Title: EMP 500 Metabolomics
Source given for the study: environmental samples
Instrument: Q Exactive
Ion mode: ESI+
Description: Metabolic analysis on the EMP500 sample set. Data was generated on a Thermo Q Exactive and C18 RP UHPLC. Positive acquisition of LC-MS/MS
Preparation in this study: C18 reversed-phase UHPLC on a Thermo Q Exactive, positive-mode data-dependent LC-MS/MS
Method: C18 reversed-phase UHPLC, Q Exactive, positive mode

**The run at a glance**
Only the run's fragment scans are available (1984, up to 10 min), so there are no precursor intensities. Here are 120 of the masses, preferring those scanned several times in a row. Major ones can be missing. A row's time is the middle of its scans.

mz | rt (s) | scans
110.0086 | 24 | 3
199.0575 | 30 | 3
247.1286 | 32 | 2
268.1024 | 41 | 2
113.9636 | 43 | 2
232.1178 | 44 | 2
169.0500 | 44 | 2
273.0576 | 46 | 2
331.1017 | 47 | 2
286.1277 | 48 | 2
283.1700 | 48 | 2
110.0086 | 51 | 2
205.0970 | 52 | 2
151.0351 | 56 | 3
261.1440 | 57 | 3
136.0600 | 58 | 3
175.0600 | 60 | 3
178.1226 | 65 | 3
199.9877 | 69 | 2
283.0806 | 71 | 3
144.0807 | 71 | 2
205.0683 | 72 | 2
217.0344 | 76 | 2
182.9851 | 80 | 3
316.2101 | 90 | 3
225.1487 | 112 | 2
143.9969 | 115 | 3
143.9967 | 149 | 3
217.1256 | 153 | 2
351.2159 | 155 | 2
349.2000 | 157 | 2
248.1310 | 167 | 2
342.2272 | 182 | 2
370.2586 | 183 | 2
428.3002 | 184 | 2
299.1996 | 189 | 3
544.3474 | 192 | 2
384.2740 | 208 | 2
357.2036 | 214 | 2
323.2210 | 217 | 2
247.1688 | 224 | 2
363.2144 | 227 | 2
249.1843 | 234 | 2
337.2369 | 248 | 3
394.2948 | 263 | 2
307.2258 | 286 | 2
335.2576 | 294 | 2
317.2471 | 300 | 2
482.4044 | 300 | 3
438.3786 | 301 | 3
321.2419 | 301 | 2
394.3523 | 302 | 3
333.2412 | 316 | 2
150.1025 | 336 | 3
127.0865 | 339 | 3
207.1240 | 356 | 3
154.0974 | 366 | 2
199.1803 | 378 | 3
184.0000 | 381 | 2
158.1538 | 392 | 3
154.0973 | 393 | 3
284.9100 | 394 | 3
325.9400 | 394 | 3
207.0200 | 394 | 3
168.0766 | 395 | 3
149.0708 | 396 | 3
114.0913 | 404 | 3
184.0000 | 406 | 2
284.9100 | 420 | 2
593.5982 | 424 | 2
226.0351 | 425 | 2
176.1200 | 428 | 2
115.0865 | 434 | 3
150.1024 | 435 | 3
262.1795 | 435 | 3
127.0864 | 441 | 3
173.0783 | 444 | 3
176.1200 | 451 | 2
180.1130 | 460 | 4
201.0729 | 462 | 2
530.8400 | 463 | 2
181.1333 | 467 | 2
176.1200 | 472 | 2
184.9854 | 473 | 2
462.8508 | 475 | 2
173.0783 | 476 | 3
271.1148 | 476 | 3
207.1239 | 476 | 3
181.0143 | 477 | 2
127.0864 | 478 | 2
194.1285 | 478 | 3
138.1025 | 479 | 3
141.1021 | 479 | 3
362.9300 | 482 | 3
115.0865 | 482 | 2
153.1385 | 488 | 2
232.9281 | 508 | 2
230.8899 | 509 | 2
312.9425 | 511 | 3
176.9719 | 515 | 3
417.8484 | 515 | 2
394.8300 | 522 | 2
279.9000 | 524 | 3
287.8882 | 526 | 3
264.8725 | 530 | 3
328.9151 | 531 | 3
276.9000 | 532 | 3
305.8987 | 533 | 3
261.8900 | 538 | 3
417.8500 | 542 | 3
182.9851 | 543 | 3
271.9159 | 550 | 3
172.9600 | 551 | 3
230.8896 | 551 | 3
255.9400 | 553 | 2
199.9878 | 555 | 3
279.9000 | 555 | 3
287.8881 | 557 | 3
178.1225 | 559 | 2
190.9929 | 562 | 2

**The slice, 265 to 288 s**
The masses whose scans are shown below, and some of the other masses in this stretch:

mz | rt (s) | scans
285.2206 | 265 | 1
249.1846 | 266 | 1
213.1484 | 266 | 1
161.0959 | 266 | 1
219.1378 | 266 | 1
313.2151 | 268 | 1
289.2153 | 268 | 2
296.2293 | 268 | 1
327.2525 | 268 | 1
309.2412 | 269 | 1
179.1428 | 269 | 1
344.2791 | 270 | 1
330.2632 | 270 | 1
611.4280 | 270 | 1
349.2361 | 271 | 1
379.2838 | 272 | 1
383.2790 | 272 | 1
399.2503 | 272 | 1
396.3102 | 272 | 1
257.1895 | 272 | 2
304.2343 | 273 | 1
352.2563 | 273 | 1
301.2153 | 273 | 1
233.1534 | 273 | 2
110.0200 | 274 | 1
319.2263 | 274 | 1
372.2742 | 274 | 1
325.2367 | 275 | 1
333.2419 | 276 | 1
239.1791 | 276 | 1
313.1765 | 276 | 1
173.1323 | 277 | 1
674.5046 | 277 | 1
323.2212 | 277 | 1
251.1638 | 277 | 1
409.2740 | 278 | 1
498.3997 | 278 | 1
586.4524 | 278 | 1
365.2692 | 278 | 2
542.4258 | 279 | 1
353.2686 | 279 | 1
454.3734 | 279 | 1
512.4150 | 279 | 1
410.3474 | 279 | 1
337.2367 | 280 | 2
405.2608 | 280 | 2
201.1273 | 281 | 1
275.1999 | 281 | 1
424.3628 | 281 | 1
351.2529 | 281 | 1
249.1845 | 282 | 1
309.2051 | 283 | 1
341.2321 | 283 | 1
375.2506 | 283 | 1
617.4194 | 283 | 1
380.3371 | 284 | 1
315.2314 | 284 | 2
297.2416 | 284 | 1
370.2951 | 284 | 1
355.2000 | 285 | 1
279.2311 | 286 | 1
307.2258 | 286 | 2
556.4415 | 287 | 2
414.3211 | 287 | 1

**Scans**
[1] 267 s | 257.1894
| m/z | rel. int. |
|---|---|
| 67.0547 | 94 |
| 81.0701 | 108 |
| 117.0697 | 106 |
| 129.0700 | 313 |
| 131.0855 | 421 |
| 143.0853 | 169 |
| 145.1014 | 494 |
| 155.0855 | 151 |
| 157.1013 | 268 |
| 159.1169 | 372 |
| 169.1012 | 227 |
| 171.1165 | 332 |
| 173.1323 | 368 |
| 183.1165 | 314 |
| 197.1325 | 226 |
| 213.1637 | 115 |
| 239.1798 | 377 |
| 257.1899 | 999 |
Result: The ion is C18H25O+.
Assigned peaks:
257.1899 C18H25O+ precursor
239.1798 C18H23+ (H2O lost)
213.1637 C16H21+ (C2H4O lost)
197.1325 C15H17+ (C3H8O lost)
183.1165 C14H15+ (C4H10O lost)
173.1323 C13H17+ (C5H8O lost)
171.1165 C13H15+ (C5H10O lost)
169.1012 C13H13+ (C5H12O lost)
159.1169 C12H15+ (C6H10O lost)
157.1013 C12H13+ (C6H12O lost)
155.0855 C12H11+ (C6H14O lost)
145.1014 C11H13+ (C7H12O lost)
143.0853 C11H11+ (C7H14O lost)
131.0855 C10H11+ (C8H14O lost)
129.0700 C10H9+ (C8H16O lost)
117.0697 C9H9+ (C9H16O lost)
81.0701 C6H9+ (C12H16O lost)
67.0547 C5H7+ (C13H18O lost)

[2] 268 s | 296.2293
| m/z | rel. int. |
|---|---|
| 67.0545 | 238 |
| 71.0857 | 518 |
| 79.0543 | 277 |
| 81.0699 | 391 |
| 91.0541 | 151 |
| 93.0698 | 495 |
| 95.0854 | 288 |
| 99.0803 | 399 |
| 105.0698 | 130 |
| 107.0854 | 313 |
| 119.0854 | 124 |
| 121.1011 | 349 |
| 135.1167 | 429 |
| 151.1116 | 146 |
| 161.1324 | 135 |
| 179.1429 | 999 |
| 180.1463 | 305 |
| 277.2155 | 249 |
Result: A weak lead: FA 18:3;O, C18H30O3, [M+H]+. The selected precursor is its M+1 isotope peak.

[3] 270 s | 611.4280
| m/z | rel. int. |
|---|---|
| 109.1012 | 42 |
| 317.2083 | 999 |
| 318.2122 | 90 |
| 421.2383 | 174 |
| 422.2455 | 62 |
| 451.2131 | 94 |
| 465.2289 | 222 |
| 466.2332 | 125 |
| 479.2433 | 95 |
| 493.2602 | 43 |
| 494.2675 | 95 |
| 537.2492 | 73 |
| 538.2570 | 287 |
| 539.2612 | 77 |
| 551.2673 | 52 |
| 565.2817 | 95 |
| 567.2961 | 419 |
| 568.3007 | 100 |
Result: Tentative composition C36H60NaO6+. This ion alone may not settle the call.

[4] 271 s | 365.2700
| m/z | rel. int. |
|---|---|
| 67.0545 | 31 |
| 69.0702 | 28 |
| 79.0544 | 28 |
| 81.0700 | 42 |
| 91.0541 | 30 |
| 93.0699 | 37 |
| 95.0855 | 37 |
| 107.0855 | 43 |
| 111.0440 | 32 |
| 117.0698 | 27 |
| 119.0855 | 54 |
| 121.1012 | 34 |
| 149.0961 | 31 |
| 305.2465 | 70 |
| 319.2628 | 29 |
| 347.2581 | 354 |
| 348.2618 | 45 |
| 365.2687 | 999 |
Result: C22H37O4+; most likely C22H36O4 as [M+H]+. No structure assigned.
Assigned peaks:
365.2687 C22H37O4+ precursor
347.2581 C22H35O3+ (H2O lost)
319.2628 C21H35O2+ (CH2O2 lost)
305.2465 C20H33O2+ (C2H4O2 lost)
149.0961 C10H13O+
121.1012 C9H13+
119.0855 C9H11+
117.0698 C9H9+
111.0440 C6H7O2+
107.0855 C8H11+
95.0855 C7H11+
93.0699 C7H9+
91.0541 C7H7+
81.0700 C6H9+
79.0544 C6H7+
69.0702 C5H9+
67.0545 C5H7+

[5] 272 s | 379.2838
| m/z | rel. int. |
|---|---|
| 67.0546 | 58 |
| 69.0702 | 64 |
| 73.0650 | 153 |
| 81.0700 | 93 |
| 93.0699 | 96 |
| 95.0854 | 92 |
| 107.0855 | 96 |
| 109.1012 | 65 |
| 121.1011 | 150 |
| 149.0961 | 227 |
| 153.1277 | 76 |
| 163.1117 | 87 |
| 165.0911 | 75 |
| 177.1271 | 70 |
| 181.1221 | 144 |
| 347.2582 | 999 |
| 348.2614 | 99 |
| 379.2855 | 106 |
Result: The ion is C23H39O4+.
Assigned peaks:
379.2855 C23H39O4+ precursor
347.2582 C22H35O3+ (CH4O lost)
181.1221 C11H17O2+ (C12H22O2 lost)
177.1271 C12H17O+
165.0911 C10H13O2+
163.1117 C11H15O+
153.1277 C10H17O+
149.0961 C10H13O+
121.1011 C9H13+
109.1012 C8H13+
107.0855 C8H11+
95.0854 C7H11+
93.0699 C7H9+
81.0700 C6H9+
73.0650 C4H9O+
69.0702 C5H9+
67.0546 C5H7+

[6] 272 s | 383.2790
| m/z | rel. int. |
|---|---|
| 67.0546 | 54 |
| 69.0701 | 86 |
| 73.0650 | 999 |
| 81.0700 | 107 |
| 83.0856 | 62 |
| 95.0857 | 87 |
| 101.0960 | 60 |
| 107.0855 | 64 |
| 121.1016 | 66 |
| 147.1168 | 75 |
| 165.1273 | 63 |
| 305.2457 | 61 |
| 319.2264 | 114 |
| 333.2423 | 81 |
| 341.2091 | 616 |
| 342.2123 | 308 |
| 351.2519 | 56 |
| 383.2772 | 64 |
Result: Tentative composition C22H39O5+.
Assigned peaks:
383.2772 C22H39O5+ precursor
351.2519 C21H35O4+ (CH4O lost)
333.2423 C21H33O3+
319.2264 C20H31O3+
165.1273 C11H17O+
147.1168 C11H15+
121.1016 C9H13+
107.0855 C8H11+
101.0960 C6H13O+
95.0857 C7H11+
83.0856 C6H11+
81.0700 C6H9+
73.0650 C4H9O+
69.0701 C5H9+
67.0546 C5H7+
Possible structures for C22H38O5 [M+H]+ (probability):
misoprostol, CCCCC(C)(O)CC=CC1C(O)CC(=O)C1CCCCCCC(=O)OC: 0.10
CCC(OC)C(C)C1OC1C(O)C(C)C=CC=C(C)C1OCCCC1OC: 0.04
CC(=O)OCC(=CCCC(C)=CCO)CCCC(C)C1CC(O)C(C)(C)O1: 0.03
not listed: 0.83

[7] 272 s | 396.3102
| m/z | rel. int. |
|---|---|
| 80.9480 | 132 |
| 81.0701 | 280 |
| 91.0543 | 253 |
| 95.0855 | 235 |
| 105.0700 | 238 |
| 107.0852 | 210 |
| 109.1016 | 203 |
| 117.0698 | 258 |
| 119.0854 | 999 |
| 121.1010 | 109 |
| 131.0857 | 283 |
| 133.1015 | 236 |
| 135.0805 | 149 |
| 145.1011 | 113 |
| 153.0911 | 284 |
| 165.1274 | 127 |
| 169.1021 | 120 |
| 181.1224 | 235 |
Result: Tentative composition C23H42NO4+.
Assigned peaks:
181.1224 C11H17O2+
169.1021 C13H13+
165.1274 C11H17O+
153.0911 C9H13O2+
145.1011 C11H13+
135.0805 C9H11O+
133.1015 C10H13+
131.0857 C10H11+
121.1010 C9H13+
119.0854 C9H11+
117.0698 C9H9+
109.1016 C8H13+
107.0852 C8H11+
105.0700 C8H9+
95.0855 C7H11+
91.0543 C7H7+
81.0701 C6H9+

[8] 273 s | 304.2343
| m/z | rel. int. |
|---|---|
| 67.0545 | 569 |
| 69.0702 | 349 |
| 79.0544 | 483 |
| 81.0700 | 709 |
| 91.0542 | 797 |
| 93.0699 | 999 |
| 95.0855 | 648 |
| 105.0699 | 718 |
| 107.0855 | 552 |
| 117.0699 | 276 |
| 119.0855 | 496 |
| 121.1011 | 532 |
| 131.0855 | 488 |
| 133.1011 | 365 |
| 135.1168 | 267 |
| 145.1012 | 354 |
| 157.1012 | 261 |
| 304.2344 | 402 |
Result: Tentative composition C20H31O2+. The selected precursor is its M+1 isotope peak.

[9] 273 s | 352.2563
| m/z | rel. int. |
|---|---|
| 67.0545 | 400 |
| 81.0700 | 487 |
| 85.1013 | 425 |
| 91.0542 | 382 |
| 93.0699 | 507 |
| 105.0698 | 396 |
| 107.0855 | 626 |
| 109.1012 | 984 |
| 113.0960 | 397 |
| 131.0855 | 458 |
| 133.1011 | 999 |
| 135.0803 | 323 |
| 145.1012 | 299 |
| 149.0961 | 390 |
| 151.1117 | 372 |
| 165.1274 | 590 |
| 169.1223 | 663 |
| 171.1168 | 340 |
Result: C21H35O4+; most likely C21H34O4 as [M+H]+. No structure assigned. The selected precursor is its M+1 isotope peak.

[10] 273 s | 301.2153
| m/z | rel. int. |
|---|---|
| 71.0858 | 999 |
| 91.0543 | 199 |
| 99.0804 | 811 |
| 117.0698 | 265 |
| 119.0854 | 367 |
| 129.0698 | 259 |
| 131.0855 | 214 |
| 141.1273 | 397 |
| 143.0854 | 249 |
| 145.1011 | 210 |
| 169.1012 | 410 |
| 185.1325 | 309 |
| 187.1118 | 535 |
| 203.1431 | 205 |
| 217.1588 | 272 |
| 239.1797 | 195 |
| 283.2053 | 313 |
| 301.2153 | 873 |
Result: The ion is C20H29O2+.
Assigned peaks:
301.2153 C20H29O2+ precursor
283.2053 C20H27O+ (H2O lost)
239.1797 C18H23+ (C2H6O2 lost)
217.1588 C15H21O+ (C5H8O lost)
203.1431 C14H19O+ (C6H10O lost)
187.1118 C13H15O+ (C7H14O lost)
185.1325 C14H17+ (C6H12O2 lost)
169.1012 C13H13+ (C7H16O2 lost)
145.1011 C11H13+ (C9H16O2 lost)
143.0854 C11H11+ (C9H18O2 lost)
141.1273 C9H17O+ (C11H12O lost)
131.0855 C10H11+ (C10H18O2 lost)
129.0698 C10H9+ (C10H20O2 lost)
119.0854 C9H11+ (C11H18O2 lost)
117.0698 C9H9+ (C11H20O2 lost)
99.0804 C6H11O+
91.0543 C7H7+
71.0858 C5H11+

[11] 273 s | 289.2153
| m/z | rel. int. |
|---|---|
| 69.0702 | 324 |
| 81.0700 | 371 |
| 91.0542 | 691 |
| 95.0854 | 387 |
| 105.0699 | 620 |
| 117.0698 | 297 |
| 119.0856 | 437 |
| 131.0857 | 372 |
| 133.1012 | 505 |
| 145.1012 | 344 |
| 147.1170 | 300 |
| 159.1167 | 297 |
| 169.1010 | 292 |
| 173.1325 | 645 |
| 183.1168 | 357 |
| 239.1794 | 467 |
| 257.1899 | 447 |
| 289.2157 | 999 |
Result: The ion is C19H29O2+.
Assigned peaks:
289.2157 C19H29O2+ precursor
257.1899 C18H25O+ (CH4O lost)
239.1794 C18H23+
173.1325 C13H17+ (C6H12O2 lost)
159.1167 C12H15+ (C7H14O2 lost)
147.1170 C11H15+ (C8H14O2 lost)
145.1012 C11H13+ (C8H16O2 lost)
133.1012 C10H13+ (C9H16O2 lost)
131.0857 C10H11+ (C9H18O2 lost)
119.0856 C9H11+ (C10H18O2 lost)
117.0698 C9H9+ (C10H20O2 lost)
105.0699 C8H9+ (C11H20O2 lost)
95.0854 C7H11+ (C12H18O2 lost)
91.0542 C7H7+ (C12H22O2 lost)
81.0700 C6H9+
69.0702 C5H9+

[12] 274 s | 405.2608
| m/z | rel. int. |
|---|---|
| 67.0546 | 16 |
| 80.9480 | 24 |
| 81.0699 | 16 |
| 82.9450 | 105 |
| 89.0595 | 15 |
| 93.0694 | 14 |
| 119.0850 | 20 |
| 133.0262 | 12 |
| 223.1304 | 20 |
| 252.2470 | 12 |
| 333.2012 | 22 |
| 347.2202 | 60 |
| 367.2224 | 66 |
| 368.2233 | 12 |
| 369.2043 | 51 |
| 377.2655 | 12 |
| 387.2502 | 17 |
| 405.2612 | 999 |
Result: C22H38NaO5+; most likely C22H38O5 as [M+Na]+. No structure assigned.

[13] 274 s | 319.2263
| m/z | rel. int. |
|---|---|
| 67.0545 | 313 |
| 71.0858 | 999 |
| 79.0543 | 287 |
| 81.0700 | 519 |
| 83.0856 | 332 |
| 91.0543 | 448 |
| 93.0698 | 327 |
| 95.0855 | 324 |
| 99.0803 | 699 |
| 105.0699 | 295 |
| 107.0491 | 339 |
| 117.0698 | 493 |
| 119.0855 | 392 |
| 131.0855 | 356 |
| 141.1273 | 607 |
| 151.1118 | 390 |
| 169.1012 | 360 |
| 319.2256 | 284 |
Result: The ion is C20H31O3+.
Assigned peaks:
319.2256 C20H31O3+ precursor
169.1012 C13H13+
151.1118 C10H15O+ (C10H16O2 lost)
141.1273 C9H17O+ (C11H14O2 lost)
131.0855 C10H11+ (C10H20O3 lost)
119.0855 C9H11+
117.0698 C9H9+
107.0491 C7H7O+
105.0699 C8H9+
99.0803 C6H11O+
95.0855 C7H11+
93.0698 C7H9+
91.0543 C7H7+
83.0856 C6H11+
81.0700 C6H9+
79.0543 C6H7+
71.0858 C5H11+
67.0545 C5H7+

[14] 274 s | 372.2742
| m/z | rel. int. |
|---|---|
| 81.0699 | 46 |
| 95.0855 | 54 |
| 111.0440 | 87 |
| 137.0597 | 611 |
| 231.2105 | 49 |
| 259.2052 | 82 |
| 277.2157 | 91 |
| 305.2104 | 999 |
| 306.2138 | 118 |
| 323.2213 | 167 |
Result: C20H38NO5+; most likely C20H34O5 as [M+NH4]+. No structure assigned.
Assigned peaks:
323.2213 C19H31O4+
305.2104 C19H29O3+
277.2157 C18H29O2+
259.2052 C18H27O+
231.2105 C17H27+
137.0597 C8H9O2+
111.0440 C6H7O2+
95.0855 C7H11+
81.0699 C6H9+
Possible structures for C20H34O5 [M+NH4]+ (probability):
COC(=O)CCCCCCCCCCCCC1(O)OC(=O)C(C)=C1C: 0.08
COC1(CCCCCCCCCCCCC(=O)O)OC(=O)C(C)=C1C (in silico): 0.07
not listed: 0.85

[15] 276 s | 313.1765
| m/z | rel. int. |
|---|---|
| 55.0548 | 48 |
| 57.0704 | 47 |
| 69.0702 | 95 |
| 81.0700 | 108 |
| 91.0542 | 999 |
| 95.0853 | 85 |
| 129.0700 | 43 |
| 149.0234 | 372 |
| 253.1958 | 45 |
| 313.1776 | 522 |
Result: Tentative composition C18H26NaO3+. This ion alone may not settle the call.
Assigned peaks:
313.1776 C18H26NaO3+ precursor
149.0234 C8H5O3+ (C10H21Na lost)
129.0700 C10H9+ (C8H17NaO3 lost)
95.0853 C7H11+
91.0542 C7H7+
81.0700 C6H9+
69.0702 C5H9+
57.0704 C4H9+
55.0548 C4H7+

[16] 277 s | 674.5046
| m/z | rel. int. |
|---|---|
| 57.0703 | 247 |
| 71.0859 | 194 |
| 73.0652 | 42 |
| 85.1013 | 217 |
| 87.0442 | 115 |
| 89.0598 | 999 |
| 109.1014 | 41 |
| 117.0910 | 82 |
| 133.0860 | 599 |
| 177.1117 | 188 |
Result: Tentatively CCCCCCCCCCCOCCOCCOCCOCCOCCOCCOCCOCCOCCOCCOCCO or a related isomer (C33H68O12, [M+NH4]+). Class: Organooxygen compounds.
Assigned peaks:
177.1117 C8H17O4+
133.0860 C6H13O3+
117.0910 C6H13O2+
109.1014 C8H13+
89.0598 C4H9O2+
87.0442 C4H7O2+
85.1013 C6H13+
73.0652 C4H9O+
71.0859 C5H11+
57.0703 C4H9+

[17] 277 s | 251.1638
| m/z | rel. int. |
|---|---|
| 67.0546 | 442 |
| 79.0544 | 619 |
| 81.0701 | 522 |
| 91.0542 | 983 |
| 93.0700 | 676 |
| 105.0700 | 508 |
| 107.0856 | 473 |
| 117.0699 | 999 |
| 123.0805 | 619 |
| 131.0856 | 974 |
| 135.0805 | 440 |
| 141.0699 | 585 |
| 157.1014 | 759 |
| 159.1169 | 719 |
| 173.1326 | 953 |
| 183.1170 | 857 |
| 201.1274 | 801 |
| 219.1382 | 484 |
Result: The ion is C15H23O3+.
Assigned peaks:
219.1382 C14H19O2+ (CH4O lost)
201.1274 C14H17O+
183.1170 C14H15+
173.1326 C13H17+ (C2H6O3 lost)
159.1169 C12H15+ (C3H8O3 lost)
157.1014 C12H13+
135.0805 C9H11O+ (C6H12O2 lost)
131.0856 C10H11+ (C5H12O3 lost)
123.0805 C8H11O+ (C7H12O2 lost)
117.0699 C9H9+ (C6H14O3 lost)
107.0856 C8H11+ (C7H12O3 lost)
105.0700 C8H9+ (C7H14O3 lost)
93.0700 C7H9+ (C8H14O3 lost)
91.0542 C7H7+ (C8H16O3 lost)
81.0701 C6H9+ (C9H14O3 lost)
79.0544 C6H7+ (C9H16O3 lost)
67.0546 C5H7+ (C10H16O3 lost)

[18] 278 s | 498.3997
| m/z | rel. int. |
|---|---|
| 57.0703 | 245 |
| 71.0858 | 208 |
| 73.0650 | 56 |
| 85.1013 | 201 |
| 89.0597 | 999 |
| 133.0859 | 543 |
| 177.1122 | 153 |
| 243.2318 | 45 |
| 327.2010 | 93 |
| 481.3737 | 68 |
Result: Tentatively CCCCCCCCCCCOCCOCCOCCOCCOCCOCCOCCO or a related isomer (C25H52O8, [M+NH4]+). Class: Organooxygen compounds.
Assigned peaks:
481.3737 C25H53O8+ (NH3 lost)
327.2010 C14H31O8+ (C11H25N lost)
243.2318 C15H31O2+
177.1122 C8H17O4+
133.0859 C6H13O3+
89.0597 C4H9O2+
85.1013 C6H13+
73.0650 C4H9O+
71.0858 C5H11+
57.0703 C4H9+

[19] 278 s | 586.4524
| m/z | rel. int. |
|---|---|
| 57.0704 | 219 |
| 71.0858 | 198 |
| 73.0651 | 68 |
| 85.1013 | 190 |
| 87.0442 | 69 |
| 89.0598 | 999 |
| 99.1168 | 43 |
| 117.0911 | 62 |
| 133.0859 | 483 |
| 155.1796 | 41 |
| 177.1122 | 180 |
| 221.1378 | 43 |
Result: Tentatively CCCCCCCCCCCOCCOCCOCCOCCOCCOCCOCCOCCOCCO or a related isomer (C29H60O10, [M+NH4]+). Class: Organooxygen compounds.
Assigned peaks:
221.1378 C10H21O5+
177.1122 C8H17O4+
155.1796 C11H23+
133.0859 C6H13O3+
117.0911 C6H13O2+
99.1168 C7H15+
89.0598 C4H9O2+
87.0442 C4H7O2+
85.1013 C6H13+
73.0651 C4H9O+
71.0858 C5H11+
57.0704 C4H9+

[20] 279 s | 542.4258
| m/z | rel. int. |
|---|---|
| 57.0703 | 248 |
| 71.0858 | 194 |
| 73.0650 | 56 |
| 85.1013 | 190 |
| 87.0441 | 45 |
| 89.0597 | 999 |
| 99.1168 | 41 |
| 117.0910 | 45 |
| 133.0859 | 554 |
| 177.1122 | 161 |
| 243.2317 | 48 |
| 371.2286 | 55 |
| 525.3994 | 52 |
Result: Tentatively CCCCCCCCCCCOCCOCCOCCOCCOCCOCCOCCOCCO or a related isomer (C27H56O9, [M+NH4]+).
Assigned peaks:
525.3994 C27H57O9+ (NH3 lost)
371.2286 C16H35O9+ (C11H25N lost)
243.2317 C15H31O2+
177.1122 C8H17O4+
133.0859 C6H13O3+
117.0910 C6H13O2+
99.1168 C7H15+
89.0597 C4H9O2+
87.0441 C4H7O2+
85.1013 C6H13+
73.0650 C4H9O+
71.0858 C5H11+
57.0703 C4H9+

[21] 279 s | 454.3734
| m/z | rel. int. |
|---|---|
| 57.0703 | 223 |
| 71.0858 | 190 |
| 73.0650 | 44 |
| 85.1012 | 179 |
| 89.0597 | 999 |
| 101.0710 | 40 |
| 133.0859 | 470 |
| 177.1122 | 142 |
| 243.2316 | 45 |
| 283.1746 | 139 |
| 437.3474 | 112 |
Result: Tentatively CCCCCCCCCCCOCCOCCOCCOCCOCCOCCO or a related isomer (C23H48O7, [M+NH4]+). Class: Organooxygen compounds.
Assigned peaks:
437.3474 C23H49O7+ (NH3 lost)
283.1746 C12H27O7+ (C11H25N lost)
243.2316 C15H31O2+
177.1122 C8H17O4+
133.0859 C6H13O3+
89.0597 C4H9O2+
85.1012 C6H13+
73.0650 C4H9O+
71.0858 C5H11+
57.0703 C4H9+

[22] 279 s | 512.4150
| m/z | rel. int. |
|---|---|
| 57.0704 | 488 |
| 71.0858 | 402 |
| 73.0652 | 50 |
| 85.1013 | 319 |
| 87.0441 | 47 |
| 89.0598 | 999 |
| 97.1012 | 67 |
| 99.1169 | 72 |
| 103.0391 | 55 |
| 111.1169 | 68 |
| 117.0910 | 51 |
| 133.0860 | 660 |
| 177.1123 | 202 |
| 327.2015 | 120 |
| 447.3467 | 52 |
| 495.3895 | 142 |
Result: Tentatively Dodecylheptaglycol, CCCCCCCCCCCCOCCOCCOCCOCCOCCOCCOCCO or a related isomer (C26H54O8, [M+NH4]+). Class: Organooxygen compounds.
Assigned peaks:
495.3895 C26H55O8+ (NH3 lost)
327.2015 C14H31O8+ (C12H27N lost)
177.1123 C8H17O4+
133.0860 C6H13O3+
117.0910 C6H13O2+
111.1169 C8H15+
103.0391 C4H7O3+
99.1169 C7H15+
97.1012 C7H13+
89.0598 C4H9O2+
87.0441 C4H7O2+
85.1013 C6H13+
73.0652 C4H9O+
71.0858 C5H11+
57.0704 C4H9+

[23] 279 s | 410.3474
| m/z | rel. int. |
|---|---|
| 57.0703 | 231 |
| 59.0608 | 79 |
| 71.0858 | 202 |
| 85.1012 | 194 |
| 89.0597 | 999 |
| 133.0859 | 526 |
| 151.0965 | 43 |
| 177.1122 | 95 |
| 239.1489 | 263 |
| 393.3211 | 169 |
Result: Tentatively 2-[2-[2-[2-(2-undecoxyethoxy)ethoxy]ethoxy]ethoxy]ethanol, CCCCCCCCCCCOCCOCCOCCOCCOCCO or a related isomer (C21H44O6, [M+NH4]+). Class: Organooxygen compounds.
Assigned peaks:
393.3211 C21H45O6+ (NH3 lost)
239.1489 C10H23O6+ (C11H25N lost)
151.0965 C6H15O4+
85.1012 C6H13+
71.0858 C5H11+
57.0703 C4H9+

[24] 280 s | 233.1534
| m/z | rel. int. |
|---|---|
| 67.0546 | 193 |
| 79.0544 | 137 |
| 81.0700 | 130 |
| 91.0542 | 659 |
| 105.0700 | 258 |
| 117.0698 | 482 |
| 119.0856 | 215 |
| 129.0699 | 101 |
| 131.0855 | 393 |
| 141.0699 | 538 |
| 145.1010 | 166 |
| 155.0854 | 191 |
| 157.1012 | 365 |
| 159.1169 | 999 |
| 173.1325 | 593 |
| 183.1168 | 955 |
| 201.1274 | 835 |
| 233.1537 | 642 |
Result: The ion is C15H21O2+.
Assigned peaks:
233.1537 C15H21O2+ precursor
201.1274 C14H17O+ (CH4O lost)
183.1168 C14H15+
173.1325 C13H17+ (C2H4O2 lost)
159.1169 C12H15+ (C3H6O2 lost)
157.1012 C12H13+ (C3H8O2 lost)
155.0854 C12H11+
145.1010 C11H13+ (C4H8O2 lost)
131.0855 C10H11+ (C5H10O2 lost)
129.0699 C10H9+ (C5H12O2 lost)
119.0856 C9H11+ (C6H10O2 lost)
117.0698 C9H9+ (C6H12O2 lost)
105.0700 C8H9+ (C7H12O2 lost)
91.0542 C7H7+ (C8H14O2 lost)
81.0700 C6H9+ (C9H12O2 lost)
79.0544 C6H7+ (C9H14O2 lost)
67.0546 C5H7+ (C10H14O2 lost)

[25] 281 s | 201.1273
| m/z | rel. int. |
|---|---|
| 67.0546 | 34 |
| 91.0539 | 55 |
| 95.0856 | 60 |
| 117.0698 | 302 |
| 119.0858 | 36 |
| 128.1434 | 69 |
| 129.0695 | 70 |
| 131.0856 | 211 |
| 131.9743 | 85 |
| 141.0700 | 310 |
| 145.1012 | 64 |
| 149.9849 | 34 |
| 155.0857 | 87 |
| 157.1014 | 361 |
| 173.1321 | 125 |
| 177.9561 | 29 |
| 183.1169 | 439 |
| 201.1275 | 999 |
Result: The ion is C14H17O+.
Assigned peaks:
201.1275 C14H17O+ precursor
183.1169 C14H15+ (H2O lost)
173.1321 C13H17+ (CO lost)
157.1014 C12H13+ (C2H4O lost)
155.0857 C12H11+ (C2H6O lost)
145.1012 C11H13+ (C3H4O lost)
141.0700 C11H9+ (C3H8O lost)
131.0856 C10H11+ (C4H6O lost)
129.0695 C10H9+ (C4H8O lost)
119.0858 C9H11+ (C5H6O lost)
117.0698 C9H9+ (C5H8O lost)
95.0856 C7H11+ (C7H6O lost)
91.0539 C7H7+ (C7H10O lost)
67.0546 C5H7+ (C9H10O lost)

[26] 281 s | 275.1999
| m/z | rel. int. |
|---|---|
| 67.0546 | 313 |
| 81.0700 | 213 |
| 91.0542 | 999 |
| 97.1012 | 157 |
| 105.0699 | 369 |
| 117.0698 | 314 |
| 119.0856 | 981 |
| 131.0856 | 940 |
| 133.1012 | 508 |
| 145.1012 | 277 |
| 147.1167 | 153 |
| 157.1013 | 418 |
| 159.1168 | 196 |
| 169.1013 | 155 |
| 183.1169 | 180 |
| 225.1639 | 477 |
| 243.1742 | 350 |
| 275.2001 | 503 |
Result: The ion is C18H27O2+. Class: Fatty Acyls.
Assigned peaks:
275.2001 C18H27O2+ precursor
243.1742 C17H23O+ (CH4O lost)
225.1639 C17H21+
159.1168 C12H15+ (C6H12O2 lost)
157.1013 C12H13+ (C6H14O2 lost)
147.1167 C11H15+ (C7H12O2 lost)
145.1012 C11H13+ (C7H14O2 lost)
133.1012 C10H13+ (C8H14O2 lost)
131.0856 C10H11+ (C8H16O2 lost)
119.0856 C9H11+ (C9H16O2 lost)
117.0698 C9H9+ (C9H18O2 lost)
105.0699 C8H9+ (C10H18O2 lost)
97.1012 C7H13+ (C11H14O2 lost)
91.0542 C7H7+ (C11H20O2 lost)
81.0700 C6H9+ (C12H18O2 lost)
67.0546 C5H7+

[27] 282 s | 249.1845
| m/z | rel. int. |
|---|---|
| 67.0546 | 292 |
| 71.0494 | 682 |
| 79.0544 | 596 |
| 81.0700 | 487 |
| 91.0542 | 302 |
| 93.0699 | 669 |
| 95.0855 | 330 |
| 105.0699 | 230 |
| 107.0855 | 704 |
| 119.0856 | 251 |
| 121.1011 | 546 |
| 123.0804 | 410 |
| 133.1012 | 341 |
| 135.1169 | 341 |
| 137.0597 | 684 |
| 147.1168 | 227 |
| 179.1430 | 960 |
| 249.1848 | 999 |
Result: The ion is C16H25O2+.
Assigned peaks:
249.1848 C16H25O2+ precursor
179.1430 C12H19O+ (C4H6O lost)
147.1168 C11H15+ (C5H10O2 lost)
137.0597 C8H9O2+ (C8H16 lost)
135.1169 C10H15+ (C6H10O2 lost)
133.1012 C10H13+ (C6H12O2 lost)
123.0804 C8H11O+ (C8H14O lost)
121.1011 C9H13+ (C7H12O2 lost)
119.0856 C9H11+ (C7H14O2 lost)
107.0855 C8H11+ (C8H14O2 lost)
105.0699 C8H9+ (C8H16O2 lost)
95.0855 C7H11+ (C9H14O2 lost)
93.0699 C7H9+ (C9H16O2 lost)
91.0542 C7H7+ (C9H18O2 lost)
81.0700 C6H9+ (C10H16O2 lost)
79.0544 C6H7+ (C10H18O2 lost)
71.0494 C4H7O+ (C12H18O lost)
67.0546 C5H7+ (C11H18O2 lost)

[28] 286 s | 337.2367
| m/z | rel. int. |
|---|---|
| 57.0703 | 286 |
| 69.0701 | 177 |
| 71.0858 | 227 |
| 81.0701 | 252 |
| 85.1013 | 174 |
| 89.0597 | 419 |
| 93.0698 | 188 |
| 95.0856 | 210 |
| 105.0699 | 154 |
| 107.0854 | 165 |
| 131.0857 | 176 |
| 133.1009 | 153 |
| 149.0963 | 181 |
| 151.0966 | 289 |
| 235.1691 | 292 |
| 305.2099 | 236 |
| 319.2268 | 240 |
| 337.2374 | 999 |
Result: C20H33O4+; most likely C20H32O4 as [M+H]+. No structure assigned.
Assigned peaks:
337.2374 C20H33O4+ precursor
319.2268 C20H31O3+ (H2O lost)
305.2099 C19H29O3+ (CH4O lost)
235.1691 C15H23O2+ (C5H10O2 lost)
151.0966 C6H15O4+ (C14H18 lost)
149.0963 C10H13O+ (C10H20O3 lost)
133.1009 C10H13+
131.0857 C10H11+
107.0854 C8H11+
105.0699 C8H9+
95.0856 C7H11+
93.0698 C7H9+
85.1013 C6H13+
81.0701 C6H9+
71.0858 C5H11+
69.0701 C5H9+
57.0703 C4H9+

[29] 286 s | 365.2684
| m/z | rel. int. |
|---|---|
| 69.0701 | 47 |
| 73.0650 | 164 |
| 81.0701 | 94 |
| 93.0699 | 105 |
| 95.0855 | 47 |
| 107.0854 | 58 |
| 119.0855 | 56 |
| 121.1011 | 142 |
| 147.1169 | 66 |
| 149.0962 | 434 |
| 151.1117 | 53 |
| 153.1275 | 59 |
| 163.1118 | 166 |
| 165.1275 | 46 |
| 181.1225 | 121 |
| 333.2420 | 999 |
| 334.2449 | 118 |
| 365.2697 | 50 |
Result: Tentative composition C22H37O4+.
Assigned peaks:
365.2697 C22H37O4+ precursor
333.2420 C21H33O3+ (CH4O lost)
181.1225 C11H17O2+ (C11H20O2 lost)
165.1275 C11H17O+
163.1118 C11H15O+
153.1275 C10H17O+
151.1117 C10H15O+
149.0962 C10H13O+
147.1169 C11H15+
121.1011 C9H13+
119.0855 C9H11+
107.0854 C8H11+
95.0855 C7H11+
93.0699 C7H9+
81.0701 C6H9+
73.0650 C4H9O+
69.0701 C5H9+

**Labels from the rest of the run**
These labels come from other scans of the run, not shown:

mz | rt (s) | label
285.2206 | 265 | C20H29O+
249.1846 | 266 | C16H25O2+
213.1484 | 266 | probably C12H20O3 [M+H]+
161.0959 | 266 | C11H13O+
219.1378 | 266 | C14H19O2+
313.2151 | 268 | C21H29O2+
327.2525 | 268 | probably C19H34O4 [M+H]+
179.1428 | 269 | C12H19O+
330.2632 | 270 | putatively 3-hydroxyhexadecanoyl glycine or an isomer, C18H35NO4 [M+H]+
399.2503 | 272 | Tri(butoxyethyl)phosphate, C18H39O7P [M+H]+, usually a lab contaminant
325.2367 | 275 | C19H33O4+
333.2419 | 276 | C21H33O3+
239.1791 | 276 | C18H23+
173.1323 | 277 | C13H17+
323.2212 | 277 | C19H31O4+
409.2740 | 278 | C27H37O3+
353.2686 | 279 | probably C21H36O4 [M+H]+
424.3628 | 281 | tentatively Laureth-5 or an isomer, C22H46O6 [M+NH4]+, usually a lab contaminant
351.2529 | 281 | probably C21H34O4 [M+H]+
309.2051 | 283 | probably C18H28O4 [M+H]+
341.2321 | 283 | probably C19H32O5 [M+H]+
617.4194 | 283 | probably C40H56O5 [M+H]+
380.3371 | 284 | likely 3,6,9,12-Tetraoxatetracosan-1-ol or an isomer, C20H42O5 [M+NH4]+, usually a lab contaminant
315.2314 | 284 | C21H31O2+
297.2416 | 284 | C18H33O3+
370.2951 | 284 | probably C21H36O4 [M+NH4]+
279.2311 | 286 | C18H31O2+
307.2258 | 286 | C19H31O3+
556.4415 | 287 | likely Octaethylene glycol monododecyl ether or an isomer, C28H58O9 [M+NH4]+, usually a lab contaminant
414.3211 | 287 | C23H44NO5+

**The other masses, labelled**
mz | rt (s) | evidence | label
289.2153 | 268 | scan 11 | C19H29O2+
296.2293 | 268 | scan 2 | perhaps an isotope peak of C18H31O3+
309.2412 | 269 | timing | probably [M+H-H2O]+ of the molecule that gives 327.2525 (C19H34O4)
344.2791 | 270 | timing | probably [M+NH4]+ of the molecule that gives 327.2525 (C19H34O4)
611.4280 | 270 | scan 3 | tentatively C36H60NaO6+
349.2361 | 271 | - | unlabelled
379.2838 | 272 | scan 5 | C23H39O4+
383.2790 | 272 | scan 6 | tentatively C22H39O5+
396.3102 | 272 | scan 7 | tentatively C23H42NO4+
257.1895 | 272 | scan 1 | C18H25O+
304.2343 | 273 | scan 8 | perhaps an isotope peak of C20H31O2+
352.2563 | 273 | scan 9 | perhaps an isotope peak of C21H35O4+
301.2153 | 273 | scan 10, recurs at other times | C20H29O2+ (perhaps background, or a peak's tail)
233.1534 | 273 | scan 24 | C15H21O2+
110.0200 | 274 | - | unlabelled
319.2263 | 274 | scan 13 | C20H31O3+
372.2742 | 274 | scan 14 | probably C20H34O5 [M+NH4]+
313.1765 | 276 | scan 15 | tentatively C18H26NaO3+
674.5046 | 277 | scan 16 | tentatively CCCCCCCCCCCOCCOCCOCCOCCOCCOCCOCCOCCOCCOCCOCCO or an isomer, C33H68O12 [M+NH4]+, usually a lab contaminant
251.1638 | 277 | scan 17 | C15H23O3+
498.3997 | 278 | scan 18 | tentatively CCCCCCCCCCCOCCOCCOCCOCCOCCOCCOCCO or an isomer, C25H52O8 [M+NH4]+, usually a lab contaminant
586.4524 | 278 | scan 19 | tentatively CCCCCCCCCCCOCCOCCOCCOCCOCCOCCOCCOCCOCCO or an isomer, C29H60O10 [M+NH4]+, usually a lab contaminant
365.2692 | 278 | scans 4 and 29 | probably C22H36O4 [M+H]+
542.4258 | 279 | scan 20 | tentatively CCCCCCCCCCCOCCOCCOCCOCCOCCOCCOCCOCCO or an isomer, C27H56O9 [M+NH4]+, usually a lab contaminant
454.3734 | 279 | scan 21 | tentatively CCCCCCCCCCCOCCOCCOCCOCCOCCOCCO or an isomer, C23H48O7 [M+NH4]+, usually a lab contaminant
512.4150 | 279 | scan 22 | tentatively Dodecylheptaglycol or an isomer, C26H54O8 [M+NH4]+, usually a lab contaminant
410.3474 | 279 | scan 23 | tentatively 2-[2-[2-[2-(2-undecoxyethoxy)ethoxy]ethoxy]ethoxy]ethanol or an isomer, C21H44O6 [M+NH4]+, usually a lab contaminant
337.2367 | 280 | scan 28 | probably C20H32O4 [M+H]+
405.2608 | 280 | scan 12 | probably C22H38O5 [M+Na]+
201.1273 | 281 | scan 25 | C14H17O+
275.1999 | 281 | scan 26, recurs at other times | C18H27O2+ (perhaps background, or a peak's tail)
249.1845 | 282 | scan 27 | C16H25O2+
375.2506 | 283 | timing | probably [M+Na]+ of the molecule that gives 353.2686 (C21H36O4)
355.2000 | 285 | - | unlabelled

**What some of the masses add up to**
- At 268 s, 3 masses probably come from one molecule, C19H34O4: 327.2525 [M+H]+, 344.2791 [M+NH4]+ and 309.2412 [M+H-H2O]+.
- At 279 s, 2 masses probably come from one molecule, C21H36O4: 353.2686 [M+H]+ and 375.2506 [M+Na]+.